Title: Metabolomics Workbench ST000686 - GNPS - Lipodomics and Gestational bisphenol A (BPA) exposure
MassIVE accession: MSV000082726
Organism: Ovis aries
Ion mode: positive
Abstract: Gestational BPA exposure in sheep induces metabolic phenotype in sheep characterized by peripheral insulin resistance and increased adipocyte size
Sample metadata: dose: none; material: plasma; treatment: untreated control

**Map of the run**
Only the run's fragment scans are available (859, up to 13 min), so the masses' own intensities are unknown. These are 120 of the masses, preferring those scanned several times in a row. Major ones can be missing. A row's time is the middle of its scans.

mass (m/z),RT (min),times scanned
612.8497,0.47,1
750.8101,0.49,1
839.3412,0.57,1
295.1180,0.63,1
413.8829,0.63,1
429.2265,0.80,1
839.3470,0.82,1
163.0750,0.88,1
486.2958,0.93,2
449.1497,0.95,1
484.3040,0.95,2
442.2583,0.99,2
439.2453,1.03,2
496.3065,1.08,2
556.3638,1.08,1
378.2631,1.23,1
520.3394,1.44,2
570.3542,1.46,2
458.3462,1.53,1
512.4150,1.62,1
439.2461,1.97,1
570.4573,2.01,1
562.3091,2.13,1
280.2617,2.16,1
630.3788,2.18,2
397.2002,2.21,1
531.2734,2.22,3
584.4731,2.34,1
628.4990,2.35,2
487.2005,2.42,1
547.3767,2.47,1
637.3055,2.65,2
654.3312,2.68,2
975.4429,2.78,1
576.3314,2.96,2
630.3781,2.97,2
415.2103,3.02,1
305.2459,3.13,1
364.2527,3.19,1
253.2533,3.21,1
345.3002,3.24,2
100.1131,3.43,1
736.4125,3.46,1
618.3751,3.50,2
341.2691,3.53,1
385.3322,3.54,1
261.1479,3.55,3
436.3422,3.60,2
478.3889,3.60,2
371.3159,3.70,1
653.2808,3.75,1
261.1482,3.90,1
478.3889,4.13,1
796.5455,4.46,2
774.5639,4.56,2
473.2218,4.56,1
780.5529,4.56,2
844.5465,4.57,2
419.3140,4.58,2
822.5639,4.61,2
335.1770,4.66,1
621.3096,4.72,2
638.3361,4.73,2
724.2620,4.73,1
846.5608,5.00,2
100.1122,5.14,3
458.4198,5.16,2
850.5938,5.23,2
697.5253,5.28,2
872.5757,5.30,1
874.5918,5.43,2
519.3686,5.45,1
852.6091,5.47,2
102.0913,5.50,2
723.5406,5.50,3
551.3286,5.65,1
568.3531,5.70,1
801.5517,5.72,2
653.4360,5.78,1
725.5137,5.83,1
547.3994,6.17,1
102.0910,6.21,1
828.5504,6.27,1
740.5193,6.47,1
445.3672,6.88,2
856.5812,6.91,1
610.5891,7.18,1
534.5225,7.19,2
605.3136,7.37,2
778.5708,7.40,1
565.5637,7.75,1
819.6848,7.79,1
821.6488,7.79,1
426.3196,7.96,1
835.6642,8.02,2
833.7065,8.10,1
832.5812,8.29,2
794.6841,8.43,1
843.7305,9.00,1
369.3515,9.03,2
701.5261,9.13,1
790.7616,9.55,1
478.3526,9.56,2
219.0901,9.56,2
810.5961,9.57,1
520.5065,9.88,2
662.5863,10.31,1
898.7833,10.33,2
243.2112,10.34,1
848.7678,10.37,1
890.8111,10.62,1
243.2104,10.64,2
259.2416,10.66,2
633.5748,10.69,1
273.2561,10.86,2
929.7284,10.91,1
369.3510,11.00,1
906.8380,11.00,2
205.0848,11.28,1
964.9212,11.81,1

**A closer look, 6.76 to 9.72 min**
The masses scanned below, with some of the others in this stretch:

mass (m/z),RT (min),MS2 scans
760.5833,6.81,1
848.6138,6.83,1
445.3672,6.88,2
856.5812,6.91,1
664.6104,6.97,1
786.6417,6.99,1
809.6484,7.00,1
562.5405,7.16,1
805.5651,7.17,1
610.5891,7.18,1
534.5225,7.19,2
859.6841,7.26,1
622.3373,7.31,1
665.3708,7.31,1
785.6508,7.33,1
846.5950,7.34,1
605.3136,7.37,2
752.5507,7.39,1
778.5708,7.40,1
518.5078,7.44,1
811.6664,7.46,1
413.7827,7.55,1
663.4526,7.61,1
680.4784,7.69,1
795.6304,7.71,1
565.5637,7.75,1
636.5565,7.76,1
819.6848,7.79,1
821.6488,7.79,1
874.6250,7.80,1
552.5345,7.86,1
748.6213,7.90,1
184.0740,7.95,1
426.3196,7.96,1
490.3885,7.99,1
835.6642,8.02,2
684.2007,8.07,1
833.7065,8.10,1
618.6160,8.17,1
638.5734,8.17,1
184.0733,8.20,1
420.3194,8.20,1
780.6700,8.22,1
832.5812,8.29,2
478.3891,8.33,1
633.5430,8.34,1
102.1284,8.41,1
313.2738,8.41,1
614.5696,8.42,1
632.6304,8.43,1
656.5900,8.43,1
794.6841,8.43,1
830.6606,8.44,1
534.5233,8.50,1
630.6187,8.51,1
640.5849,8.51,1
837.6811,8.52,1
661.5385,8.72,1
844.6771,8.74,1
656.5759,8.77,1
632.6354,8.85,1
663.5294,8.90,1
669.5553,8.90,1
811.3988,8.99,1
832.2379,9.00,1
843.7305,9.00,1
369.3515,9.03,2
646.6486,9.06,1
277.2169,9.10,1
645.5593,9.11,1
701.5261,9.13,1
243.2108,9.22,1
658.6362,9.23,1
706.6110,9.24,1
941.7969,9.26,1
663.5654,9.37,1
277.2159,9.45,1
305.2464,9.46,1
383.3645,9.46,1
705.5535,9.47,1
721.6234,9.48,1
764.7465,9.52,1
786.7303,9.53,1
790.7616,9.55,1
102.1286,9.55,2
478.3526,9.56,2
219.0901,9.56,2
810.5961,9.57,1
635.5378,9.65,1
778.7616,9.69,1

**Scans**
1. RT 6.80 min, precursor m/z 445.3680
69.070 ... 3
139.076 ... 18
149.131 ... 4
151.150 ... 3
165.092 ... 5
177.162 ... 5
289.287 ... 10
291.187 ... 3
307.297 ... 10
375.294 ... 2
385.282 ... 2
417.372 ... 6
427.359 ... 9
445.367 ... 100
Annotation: Ion formula probably C29H49O3+.
Peak formulas, by exact mass: 69.070 C5H9+; 139.076 C8H11O2+; 149.131 C11H17+; 165.092 C10H13O2+; 289.287 C21H37+ (loss of C8H12O3); 307.297 C21H39O+ (loss of C8H10O2); 417.372 C28H49O2+ (loss of CO); 427.359 C29H47O2+ (loss of H2O); 445.367 C29H49O3+ (precursor)

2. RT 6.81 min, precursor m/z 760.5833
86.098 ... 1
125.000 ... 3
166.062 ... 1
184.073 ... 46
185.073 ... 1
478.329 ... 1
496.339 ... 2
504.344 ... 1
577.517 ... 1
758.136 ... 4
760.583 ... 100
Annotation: Lipid: PC 34:1 (C42H82NO8P, [M+H]+). Only the total of carbons and double bonds is known.
Peak formulas, by exact mass: 125.000 C2H6O4P+; 184.073 C5H15NO4P+; 760.583 C42H83NO8P+ (precursor)

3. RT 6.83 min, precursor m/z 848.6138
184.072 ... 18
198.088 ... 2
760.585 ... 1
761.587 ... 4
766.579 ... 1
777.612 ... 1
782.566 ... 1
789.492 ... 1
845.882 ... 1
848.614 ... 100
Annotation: Formula only (level 4): ion C49H87NO8P+; adduct uncertain.
Peak formulas, by exact mass: 184.072 C5H15NO4P+; 198.088 C6H17NO4P+; 766.579 C44H81NO7P+ (loss of C5H6O); 777.612 C47H86O6P+ (loss of C2HNO2); 782.566 C44H81NO8P+ (loss of C5H6); 848.614 C49H87NO8P+ (precursor)

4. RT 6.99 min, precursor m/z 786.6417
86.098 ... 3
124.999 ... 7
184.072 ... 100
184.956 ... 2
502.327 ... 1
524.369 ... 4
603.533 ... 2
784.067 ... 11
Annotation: Likely formula C45H88NO7P ([M+H]+, ion C45H89NO7P+).
Peak formulas, by exact mass: 124.999 C2H6O4P+; 184.072 C5H15NO4P+

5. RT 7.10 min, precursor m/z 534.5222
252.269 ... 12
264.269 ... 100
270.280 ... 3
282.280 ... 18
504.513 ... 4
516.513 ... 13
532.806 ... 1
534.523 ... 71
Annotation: Ion formula C35H68NO2+; adduct and structure open. Class: Sphingolipids.
Peak formulas, by exact mass: 252.269 C17H34N+; 264.269 C18H34N+; 282.280 C18H36NO+; 504.513 C34H66NO+ (loss of CH2O); 516.513 C35H66NO+ (loss of H2O); 534.523 C35H68NO2+ (precursor)

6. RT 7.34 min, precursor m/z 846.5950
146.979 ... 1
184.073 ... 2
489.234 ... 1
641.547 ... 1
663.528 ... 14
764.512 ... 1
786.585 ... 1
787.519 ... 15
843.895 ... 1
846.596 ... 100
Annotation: Ion formula probably C47H86NNaO8P+.
Peak formulas, by exact mass: 787.519 C44H77NaO8P+ (loss of C3H9N); 846.596 C47H86NNaO8P+ (precursor)

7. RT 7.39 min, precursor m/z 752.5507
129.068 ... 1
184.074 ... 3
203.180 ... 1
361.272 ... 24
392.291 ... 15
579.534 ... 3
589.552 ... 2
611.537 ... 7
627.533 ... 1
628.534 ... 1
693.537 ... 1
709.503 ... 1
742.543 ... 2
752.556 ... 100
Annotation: Ion formula C43H79NO7P+; adduct and structure open. Class: Glycerophospholipids.
Peak formulas, by exact mass: 203.180 C15H23+; 361.272 C23H37O3+; 579.534 C37H71O4+ (loss of C6H8NO3P); 589.552 C39H73O3+ (loss of C4H6NO4P); 611.537 C41H71O3+ (loss of C2H8NO4P); 627.533 C41H71O4+ (loss of C2H8NO3P); 752.556 C43H79NO7P+ (precursor)

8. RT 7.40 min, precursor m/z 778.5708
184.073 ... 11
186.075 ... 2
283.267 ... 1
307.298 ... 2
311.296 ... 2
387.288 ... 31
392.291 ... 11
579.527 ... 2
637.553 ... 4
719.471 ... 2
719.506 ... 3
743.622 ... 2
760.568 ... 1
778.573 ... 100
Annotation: Ion formula C45H81NO7P+; adduct and structure open.
Peak formulas, by exact mass: 184.073 C5H15NO4P+; 307.298 C21H39O+; 311.296 C20H39O2+; 387.288 C25H39O3+; 719.506 C42H72O7P+ (loss of C3H9N); 760.568 C45H79NO6P+ (loss of H2O); 778.573 C45H81NO7P+ (precursor)

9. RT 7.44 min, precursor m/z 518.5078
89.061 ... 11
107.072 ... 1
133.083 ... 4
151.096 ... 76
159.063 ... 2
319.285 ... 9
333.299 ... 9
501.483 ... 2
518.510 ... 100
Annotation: Likely formula C31H64O4 ([M+NH4]+, ion C31H68NO4+).
Peak formulas, by exact mass: 151.096 C6H15O4+; 319.285 C18H39O4+ (loss of C13H29N); 333.299 C19H41O4+ (loss of C12H27N); 518.510 C31H68NO4+ (precursor)
Ranked candidates for C31H64O4 [M+NH4]+: 2-[2-(2-pentacosoxyethoxy)ethoxy]ethanol, CCCCCCCCCCCCCCCCCCCCCCCCCOCCOCCOCCO, p=0.39; 1-[2-[2-(2-dodecoxyethoxy)ethoxy]ethoxy]tridecane, CCCCCCCCCCCCCOCCOCCOCCOCCCCCCCCCCCC, p=0.19; not listed, p=0.42

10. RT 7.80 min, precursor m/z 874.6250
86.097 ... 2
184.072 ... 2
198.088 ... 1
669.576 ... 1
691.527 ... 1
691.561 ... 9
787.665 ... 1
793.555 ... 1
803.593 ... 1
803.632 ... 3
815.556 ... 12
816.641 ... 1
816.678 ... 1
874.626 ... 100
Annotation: Likely formula C49H90NO8P ([M+Na]+, ion C49H90NNaO8P+). Class: Glycerophospholipids.
Peak formulas, by exact mass: 86.097 C5H12N+; 815.556 C46H81NaO8P+ (loss of C3H9N); 874.626 C49H90NNaO8P+ (precursor)

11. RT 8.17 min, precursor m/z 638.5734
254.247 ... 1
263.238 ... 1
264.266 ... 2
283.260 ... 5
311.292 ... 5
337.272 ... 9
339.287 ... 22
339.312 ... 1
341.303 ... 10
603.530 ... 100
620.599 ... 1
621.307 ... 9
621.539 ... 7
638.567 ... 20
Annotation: [M+NH4]+ of DG 36:2, C39H72O5 (rule-based lipid annotation). Only the total of carbons and double bonds is known.
Peak formulas, by exact mass: 311.292 C20H39O2+; 337.272 C21H37O3+; 339.287 C21H39O3+; 341.303 C21H41O3+; 603.530 C39H71O4+ (loss of H2O + NH3); 638.567 C39H76NO5+ (precursor)

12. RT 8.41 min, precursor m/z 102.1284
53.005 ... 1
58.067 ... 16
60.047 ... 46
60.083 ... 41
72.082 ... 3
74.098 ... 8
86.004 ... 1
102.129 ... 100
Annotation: Ion formula probably C6H16N+.

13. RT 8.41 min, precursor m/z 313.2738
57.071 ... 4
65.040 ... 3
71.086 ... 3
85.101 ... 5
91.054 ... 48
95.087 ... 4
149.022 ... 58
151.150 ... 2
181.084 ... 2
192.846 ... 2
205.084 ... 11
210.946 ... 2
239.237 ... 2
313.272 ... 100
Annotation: Ion formula C19H37O3+; adduct and structure open. May be an in-source fragment.

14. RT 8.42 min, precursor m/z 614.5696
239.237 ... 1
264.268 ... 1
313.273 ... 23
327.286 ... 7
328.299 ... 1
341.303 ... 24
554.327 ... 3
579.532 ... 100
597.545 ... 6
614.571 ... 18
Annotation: The fragments point to diacylglycerol: DG 16:0_18:0, C37H72O5, [M+NH4]+. The spectrum gives chain length, not branching or attachment site.
Peak formulas, by exact mass: 313.273 C19H37O3+; 327.286 C20H39O3+; 341.303 C21H41O3+; 579.532 C37H71O4+ (loss of H2O + NH3); 597.545 C37H73O5+ (loss of NH3); 614.571 C37H76NO5+ (precursor)

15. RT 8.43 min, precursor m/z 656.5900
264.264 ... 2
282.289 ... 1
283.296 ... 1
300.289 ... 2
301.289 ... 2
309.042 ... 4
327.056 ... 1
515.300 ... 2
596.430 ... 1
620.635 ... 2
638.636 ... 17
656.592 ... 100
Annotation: Ion formula C41H79NNaO3+; adduct and structure open. Another ion of the same compound would help confirm this.

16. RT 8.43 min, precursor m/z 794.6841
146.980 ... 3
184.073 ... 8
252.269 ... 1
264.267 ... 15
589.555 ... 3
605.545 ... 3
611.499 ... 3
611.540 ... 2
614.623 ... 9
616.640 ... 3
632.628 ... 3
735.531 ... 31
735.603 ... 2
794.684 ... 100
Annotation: Ion formula C48H92NO7+; adduct and structure open.
Peak formulas, by exact mass: 252.269 C17H34N+; 264.267 C18H34N+; 589.555 C39H73O3+; 605.545 C39H73O4+ (loss of C9H19NO3); 614.623 C42H80NO+ (loss of C6H12O6); 616.640 C42H82NO+ (loss of C6H10O6); 632.628 C42H82NO2+ (loss of C6H10O5); 794.684 C48H92NO7+ (precursor)

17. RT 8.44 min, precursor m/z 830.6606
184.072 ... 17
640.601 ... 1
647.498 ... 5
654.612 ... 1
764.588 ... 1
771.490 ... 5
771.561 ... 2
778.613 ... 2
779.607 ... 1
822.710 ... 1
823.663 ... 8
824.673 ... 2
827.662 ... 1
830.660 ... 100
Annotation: [M+H]+ of PC 39:1, C47H92NO8P (rule-based lipid annotation). Only the total of carbons and double bonds is known.
Peak formulas, by exact mass: 184.072 C5H15NO4P+; 647.498 C36H72O7P+ (loss of C11H21NO); 764.588 C45H83NO6P+; 778.613 C46H85NO6P+; 830.660 C47H93NO8P+ (precursor)

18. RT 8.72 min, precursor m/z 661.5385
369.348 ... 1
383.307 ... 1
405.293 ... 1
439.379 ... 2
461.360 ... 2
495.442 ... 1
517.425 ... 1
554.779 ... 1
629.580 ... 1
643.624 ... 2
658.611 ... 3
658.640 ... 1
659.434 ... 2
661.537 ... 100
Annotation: Ion formula probably C39H74NaO6+.

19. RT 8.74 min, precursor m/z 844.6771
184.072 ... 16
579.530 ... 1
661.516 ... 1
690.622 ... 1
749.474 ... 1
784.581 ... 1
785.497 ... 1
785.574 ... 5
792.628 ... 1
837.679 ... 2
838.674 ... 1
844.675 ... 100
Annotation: phosphatidylcholine; PC 40:1; C48H94NO8P; [M+H]+.
Peak formulas, by exact mass: 184.072 C5H15NO4P+; 661.516 C37H74O7P+ (loss of C11H21NO); 844.675 C48H95NO8P+ (precursor)

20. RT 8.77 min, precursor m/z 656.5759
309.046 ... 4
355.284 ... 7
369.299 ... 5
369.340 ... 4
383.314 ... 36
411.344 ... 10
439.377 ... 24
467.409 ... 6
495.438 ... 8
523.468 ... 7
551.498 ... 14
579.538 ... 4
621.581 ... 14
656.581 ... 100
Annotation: Ion formula probably C39H78NO6+.
Peak formulas, by exact mass: 355.284 C21H39O4+; 369.299 C22H41O4+; 383.314 C23H43O4+; 411.344 C25H47O4+; 439.377 C27H51O4+; 467.409 C29H55O4+ (loss of C10H23NO2); 495.438 C31H59O4+ (loss of C8H19NO2); 523.468 C33H63O4+ (loss of C6H15NO2); 551.498 C35H67O4+ (loss of C4H11NO2); 579.538 C37H71O4+ (loss of C2H7NO2); 656.581 C39H78NO6+ (precursor)

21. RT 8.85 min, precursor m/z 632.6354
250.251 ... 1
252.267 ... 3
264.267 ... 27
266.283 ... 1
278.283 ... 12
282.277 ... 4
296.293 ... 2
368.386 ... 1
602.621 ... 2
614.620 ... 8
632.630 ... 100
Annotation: Level 3: Cer 42:1;O2 | C42H83NO3 | [M+H-H2O]+.
Peak formulas, by exact mass: 252.267 C17H34N+; 264.267 C18H34N+; 266.283 C18H36N+; 278.283 C19H36N+; 282.277 C18H36NO+; 296.293 C19H38NO+; 602.621 C41H80NO+ (loss of CH2O); 614.620 C42H80NO+ (loss of H2O); 632.630 C42H82NO2+ (precursor)

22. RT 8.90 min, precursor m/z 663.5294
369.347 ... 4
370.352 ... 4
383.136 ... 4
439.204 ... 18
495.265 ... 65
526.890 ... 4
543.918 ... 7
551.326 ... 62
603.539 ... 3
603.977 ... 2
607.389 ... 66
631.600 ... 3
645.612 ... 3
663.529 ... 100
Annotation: Ion formula C39H76KO5+; adduct and structure open. Another ion of the same compound would help confirm this.

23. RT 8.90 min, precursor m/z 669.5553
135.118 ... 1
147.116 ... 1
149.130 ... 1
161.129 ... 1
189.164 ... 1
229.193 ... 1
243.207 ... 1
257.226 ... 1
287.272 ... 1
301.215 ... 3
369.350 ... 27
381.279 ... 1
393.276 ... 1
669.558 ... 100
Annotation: Tentatively CC(C=CC1=C(C)CCCC1(C)C)=CC=CC(C)=CC(=O)OC1CCC2(C)C(=CCC3C2CCC2(C)C(C(C)CCCC(C)C)CCC32)C1 or a related isomer (C47H72O2, [M+H]+).
Peak formulas, by exact mass: 135.118 C10H15+; 257.226 C19H29+; 301.215 C20H29O2+; 369.350 C27H45+; 393.276 C27H37O2+; 669.558 C47H73O2+ (precursor)
Ranked candidates for C47H72O2 [M+H]+: CC(C=CC1=C(C)CCCC1(C)C)=CC=CC(C)=CC(=O)OC1CCC2(C)C(=CCC3C2CCC2(C)C(C(C)CCCC(C)C)CCC32)C1, p=0.23; CC(C=CC1=C(C)CCCC1(C)C)=CC=CC(C)=CC(=O)OC1CCC2(C)C(=CCC3C4CC(C(C)CCCC(C)C)CC4(C)CCC32)C1, p=0.11; not listed, p=0.66

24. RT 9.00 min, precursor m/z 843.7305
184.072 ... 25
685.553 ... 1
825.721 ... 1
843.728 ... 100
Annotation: Likely formula C49H99N2O6P ([M+H]+, ion C49H100N2O6P+).
Peak formulas, by exact mass: 184.072 C5H15NO4P+; 685.553 C40H78O6P+ (loss of C9H22N2); 843.728 C49H100N2O6P+ (precursor)

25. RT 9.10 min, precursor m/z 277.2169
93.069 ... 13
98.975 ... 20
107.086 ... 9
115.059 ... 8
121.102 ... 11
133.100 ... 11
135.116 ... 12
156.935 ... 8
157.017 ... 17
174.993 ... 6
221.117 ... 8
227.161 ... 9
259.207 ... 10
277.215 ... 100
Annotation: Ion formula probably C18H29O2+.

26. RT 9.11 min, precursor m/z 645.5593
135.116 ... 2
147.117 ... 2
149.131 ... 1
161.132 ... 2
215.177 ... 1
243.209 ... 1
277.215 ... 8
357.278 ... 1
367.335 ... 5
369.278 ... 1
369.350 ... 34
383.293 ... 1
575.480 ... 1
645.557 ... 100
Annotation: Tentatively the lipid CE 18:4 (C45H72O2, [M+H]+).
Peak formulas, by exact mass: 135.116 C10H15+; 147.117 C11H15+; 161.132 C12H17+; 243.209 C18H27+; 277.215 C18H29O2+; 367.335 C27H43+; 369.350 C27H45+; 645.557 C45H73O2+ (precursor)

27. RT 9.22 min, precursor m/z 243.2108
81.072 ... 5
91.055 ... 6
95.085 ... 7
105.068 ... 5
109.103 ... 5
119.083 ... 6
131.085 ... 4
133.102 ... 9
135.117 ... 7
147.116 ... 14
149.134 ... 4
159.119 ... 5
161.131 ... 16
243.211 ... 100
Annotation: Ion formula probably C18H27+.

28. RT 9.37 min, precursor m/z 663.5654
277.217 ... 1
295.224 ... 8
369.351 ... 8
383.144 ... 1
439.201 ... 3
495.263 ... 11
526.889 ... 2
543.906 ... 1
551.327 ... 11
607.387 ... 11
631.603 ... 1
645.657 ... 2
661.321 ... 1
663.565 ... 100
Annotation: Ion formula probably C45H75O3+. A better scan would help confirm this.

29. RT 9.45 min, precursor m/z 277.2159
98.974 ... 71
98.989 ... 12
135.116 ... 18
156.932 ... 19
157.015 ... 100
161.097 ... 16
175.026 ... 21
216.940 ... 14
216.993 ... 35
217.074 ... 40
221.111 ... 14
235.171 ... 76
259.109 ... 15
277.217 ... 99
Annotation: Ion formula C18H29O2+; adduct and structure open. A better scan would help confirm this. Some main peaks are unassigned, so the spectrum may be mixed.

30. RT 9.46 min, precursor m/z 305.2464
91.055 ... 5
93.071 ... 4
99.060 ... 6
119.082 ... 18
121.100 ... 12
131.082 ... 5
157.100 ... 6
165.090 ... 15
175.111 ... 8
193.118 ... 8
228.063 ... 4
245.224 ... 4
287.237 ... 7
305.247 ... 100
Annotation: Ion formula C20H33O2+; adduct and structure open.

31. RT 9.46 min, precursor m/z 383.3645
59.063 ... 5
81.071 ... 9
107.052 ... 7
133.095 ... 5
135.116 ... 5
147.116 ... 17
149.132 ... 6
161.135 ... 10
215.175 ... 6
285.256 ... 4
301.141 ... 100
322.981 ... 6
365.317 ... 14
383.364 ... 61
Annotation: Ion formula probably C28H47+. A better scan would help confirm this.

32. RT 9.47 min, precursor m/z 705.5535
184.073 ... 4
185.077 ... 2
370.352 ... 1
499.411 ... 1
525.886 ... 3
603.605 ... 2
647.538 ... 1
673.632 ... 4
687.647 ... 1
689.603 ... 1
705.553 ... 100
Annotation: Ion formula probably C38H78N2O7P+.

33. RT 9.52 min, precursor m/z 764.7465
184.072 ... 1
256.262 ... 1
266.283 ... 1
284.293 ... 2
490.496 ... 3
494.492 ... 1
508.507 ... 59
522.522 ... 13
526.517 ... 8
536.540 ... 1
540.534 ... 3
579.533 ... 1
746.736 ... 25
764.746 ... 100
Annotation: Ion formula probably C49H98NO4+.
Peak formulas, by exact mass: 490.496 C33H64NO+; 508.507 C33H66NO2+; 522.522 C34H68NO2+; 526.517 C33H68NO3+; 540.534 C34H70NO3+; 746.736 C49H96NO3+ (loss of H2O); 764.746 C49H98NO4+ (precursor)

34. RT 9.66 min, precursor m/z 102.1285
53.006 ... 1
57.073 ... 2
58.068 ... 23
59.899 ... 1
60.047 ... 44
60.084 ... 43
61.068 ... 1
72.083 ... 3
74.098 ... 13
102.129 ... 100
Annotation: Ion formula probably C6H16N+. Some main peaks are unassigned, so the spectrum may be mixed.

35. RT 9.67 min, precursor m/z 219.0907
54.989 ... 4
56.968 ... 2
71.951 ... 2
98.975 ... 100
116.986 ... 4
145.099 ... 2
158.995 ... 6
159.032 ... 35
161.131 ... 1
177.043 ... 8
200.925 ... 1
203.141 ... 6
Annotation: Reads as metal adduct ion.

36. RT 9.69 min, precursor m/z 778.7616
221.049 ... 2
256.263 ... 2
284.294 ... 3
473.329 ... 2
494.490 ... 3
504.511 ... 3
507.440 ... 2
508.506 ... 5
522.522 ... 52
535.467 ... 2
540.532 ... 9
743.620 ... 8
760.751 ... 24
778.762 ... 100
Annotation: Ion formula probably C50H100NO4+.
Peak formulas, by exact mass: 284.294 C18H38NO+; 494.490 C32H64NO2+; 504.511 C34H66NO+; 508.506 C33H66NO2+; 522.522 C34H68NO2+; 540.532 C34H70NO3+; 760.751 C50H98NO3+ (loss of H2O); 778.762 C50H100NO4+ (precursor)
Ranked candidates for C50H99NO4 [M+H]+: CCCCCCCCCCCCCCCC(=O)NC(COC(=O)CCCCCCCCCCCCCCC)C(O)CCCCCCCCCCCCCCC (in silico), p=0.12; not listed, p=0.88

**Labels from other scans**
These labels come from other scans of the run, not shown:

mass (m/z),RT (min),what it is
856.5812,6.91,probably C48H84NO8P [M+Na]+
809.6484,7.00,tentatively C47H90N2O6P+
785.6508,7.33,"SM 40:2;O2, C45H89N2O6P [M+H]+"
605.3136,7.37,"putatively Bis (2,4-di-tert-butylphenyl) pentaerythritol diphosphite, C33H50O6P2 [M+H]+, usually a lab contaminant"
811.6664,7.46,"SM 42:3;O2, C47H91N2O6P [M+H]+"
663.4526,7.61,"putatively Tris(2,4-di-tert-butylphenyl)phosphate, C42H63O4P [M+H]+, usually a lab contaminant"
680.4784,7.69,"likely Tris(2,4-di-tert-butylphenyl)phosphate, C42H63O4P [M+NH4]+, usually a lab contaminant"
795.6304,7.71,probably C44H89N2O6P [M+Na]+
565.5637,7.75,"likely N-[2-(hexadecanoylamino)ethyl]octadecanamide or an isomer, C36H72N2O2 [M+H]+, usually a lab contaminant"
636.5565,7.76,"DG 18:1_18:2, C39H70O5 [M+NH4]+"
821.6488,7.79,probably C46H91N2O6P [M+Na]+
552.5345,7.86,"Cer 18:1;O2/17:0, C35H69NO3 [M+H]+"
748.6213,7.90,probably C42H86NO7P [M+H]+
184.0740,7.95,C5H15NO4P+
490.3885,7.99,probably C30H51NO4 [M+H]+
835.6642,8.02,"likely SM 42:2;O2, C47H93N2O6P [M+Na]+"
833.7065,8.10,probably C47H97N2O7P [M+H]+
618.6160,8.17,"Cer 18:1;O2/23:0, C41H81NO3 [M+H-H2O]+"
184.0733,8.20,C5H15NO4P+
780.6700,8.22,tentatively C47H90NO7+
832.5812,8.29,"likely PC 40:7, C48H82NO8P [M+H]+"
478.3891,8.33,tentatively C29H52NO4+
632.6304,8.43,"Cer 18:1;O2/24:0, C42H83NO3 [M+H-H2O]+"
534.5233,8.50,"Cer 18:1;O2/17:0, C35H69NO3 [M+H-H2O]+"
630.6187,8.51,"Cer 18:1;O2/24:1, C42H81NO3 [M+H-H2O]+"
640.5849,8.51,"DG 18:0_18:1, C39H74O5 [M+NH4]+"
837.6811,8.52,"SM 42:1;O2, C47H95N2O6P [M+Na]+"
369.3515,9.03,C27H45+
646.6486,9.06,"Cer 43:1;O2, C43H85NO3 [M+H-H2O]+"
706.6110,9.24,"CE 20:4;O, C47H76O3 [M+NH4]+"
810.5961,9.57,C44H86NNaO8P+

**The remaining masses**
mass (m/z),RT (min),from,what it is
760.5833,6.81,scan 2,"PC 34:1, C42H82NO8P [M+H]+"
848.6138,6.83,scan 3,C49H87NO8P+
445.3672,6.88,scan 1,tentatively C29H49O3+
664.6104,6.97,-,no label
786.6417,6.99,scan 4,probably C45H88NO7P [M+H]+
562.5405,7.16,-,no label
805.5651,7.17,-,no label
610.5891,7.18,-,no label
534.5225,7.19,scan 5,C35H68NO2+
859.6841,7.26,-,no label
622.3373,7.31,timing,"probably [M+NH4]+ of the molecule that gives 605.3136 (C33H50O6P2), usually a lab contaminant"
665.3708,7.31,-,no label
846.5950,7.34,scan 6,tentatively C47H86NNaO8P+
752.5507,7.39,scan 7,C43H79NO7P+
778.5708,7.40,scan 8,C45H81NO7P+
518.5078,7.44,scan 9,probably C31H64O4 [M+NH4]+
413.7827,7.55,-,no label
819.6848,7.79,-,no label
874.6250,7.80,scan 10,probably C49H90NO8P [M+Na]+
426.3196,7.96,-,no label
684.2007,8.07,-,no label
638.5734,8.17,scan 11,"DG 36:2, C39H72O5 [M+NH4]+"
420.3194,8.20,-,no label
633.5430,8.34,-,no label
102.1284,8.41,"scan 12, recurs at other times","tentatively C6H16N+ (perhaps background, or a peak's tail)"
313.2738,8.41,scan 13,probably C19H37O3+
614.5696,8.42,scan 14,"DG 16:0_18:0, C37H72O5 [M+NH4]+"
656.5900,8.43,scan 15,probably C41H79NNaO3+
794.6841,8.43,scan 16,C48H92NO7+
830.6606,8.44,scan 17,"PC 39:1, C47H92NO8P [M+H]+"
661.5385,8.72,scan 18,tentatively C39H74NaO6+
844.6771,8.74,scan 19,"PC 40:1, C48H94NO8P [M+H]+"
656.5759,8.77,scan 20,tentatively C39H78NO6+
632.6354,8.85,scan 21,"Cer 42:1;O2, C42H83NO3 [M+H-H2O]+"
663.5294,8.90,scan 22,probably C39H76KO5+
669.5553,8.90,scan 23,"tentatively CC(C=CC1=C(C)CCCC1(C)C)=CC=CC(C)=CC(=O)OC1CCC2(C)C(=CCC3C2CCC2(C)C(C(C)CCCC(C)C)CCC32)C1 or an isomer, C47H72O2 [M+H]+"
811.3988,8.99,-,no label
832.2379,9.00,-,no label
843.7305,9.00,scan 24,probably C49H99N2O6P [M+H]+
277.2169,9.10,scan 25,tentatively C18H29O2+
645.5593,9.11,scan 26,"tentatively CE 18:4, C45H72O2 [M+H]+"
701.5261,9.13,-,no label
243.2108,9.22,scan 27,tentatively C18H27+
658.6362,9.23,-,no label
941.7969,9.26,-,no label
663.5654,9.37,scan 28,tentatively C45H75O3+
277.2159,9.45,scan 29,probably C18H29O2+ (the spectrum may be mixed)
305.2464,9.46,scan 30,probably C20H33O2+
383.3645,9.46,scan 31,tentatively C28H47+
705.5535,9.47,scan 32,tentatively C38H78N2O7P+
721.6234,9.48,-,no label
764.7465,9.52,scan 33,tentatively C49H98NO4+
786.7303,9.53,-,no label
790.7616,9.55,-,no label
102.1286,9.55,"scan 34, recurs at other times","tentatively C6H16N+ (the spectrum may be mixed) (perhaps background, or a peak's tail)"
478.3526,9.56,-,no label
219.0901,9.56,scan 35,probably a metal adduct ion
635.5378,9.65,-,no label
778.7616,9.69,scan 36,tentatively C50H100NO4+

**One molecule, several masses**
- At 7.37 min, 2 masses probably come from one molecule, putatively Bis (2,4-di-tert-butylphenyl) pentaerythritol diphosphite (C33H50O6P2), usually a lab contaminant: 605.3136 [M+H]+ and 622.3373 [M+NH4]+.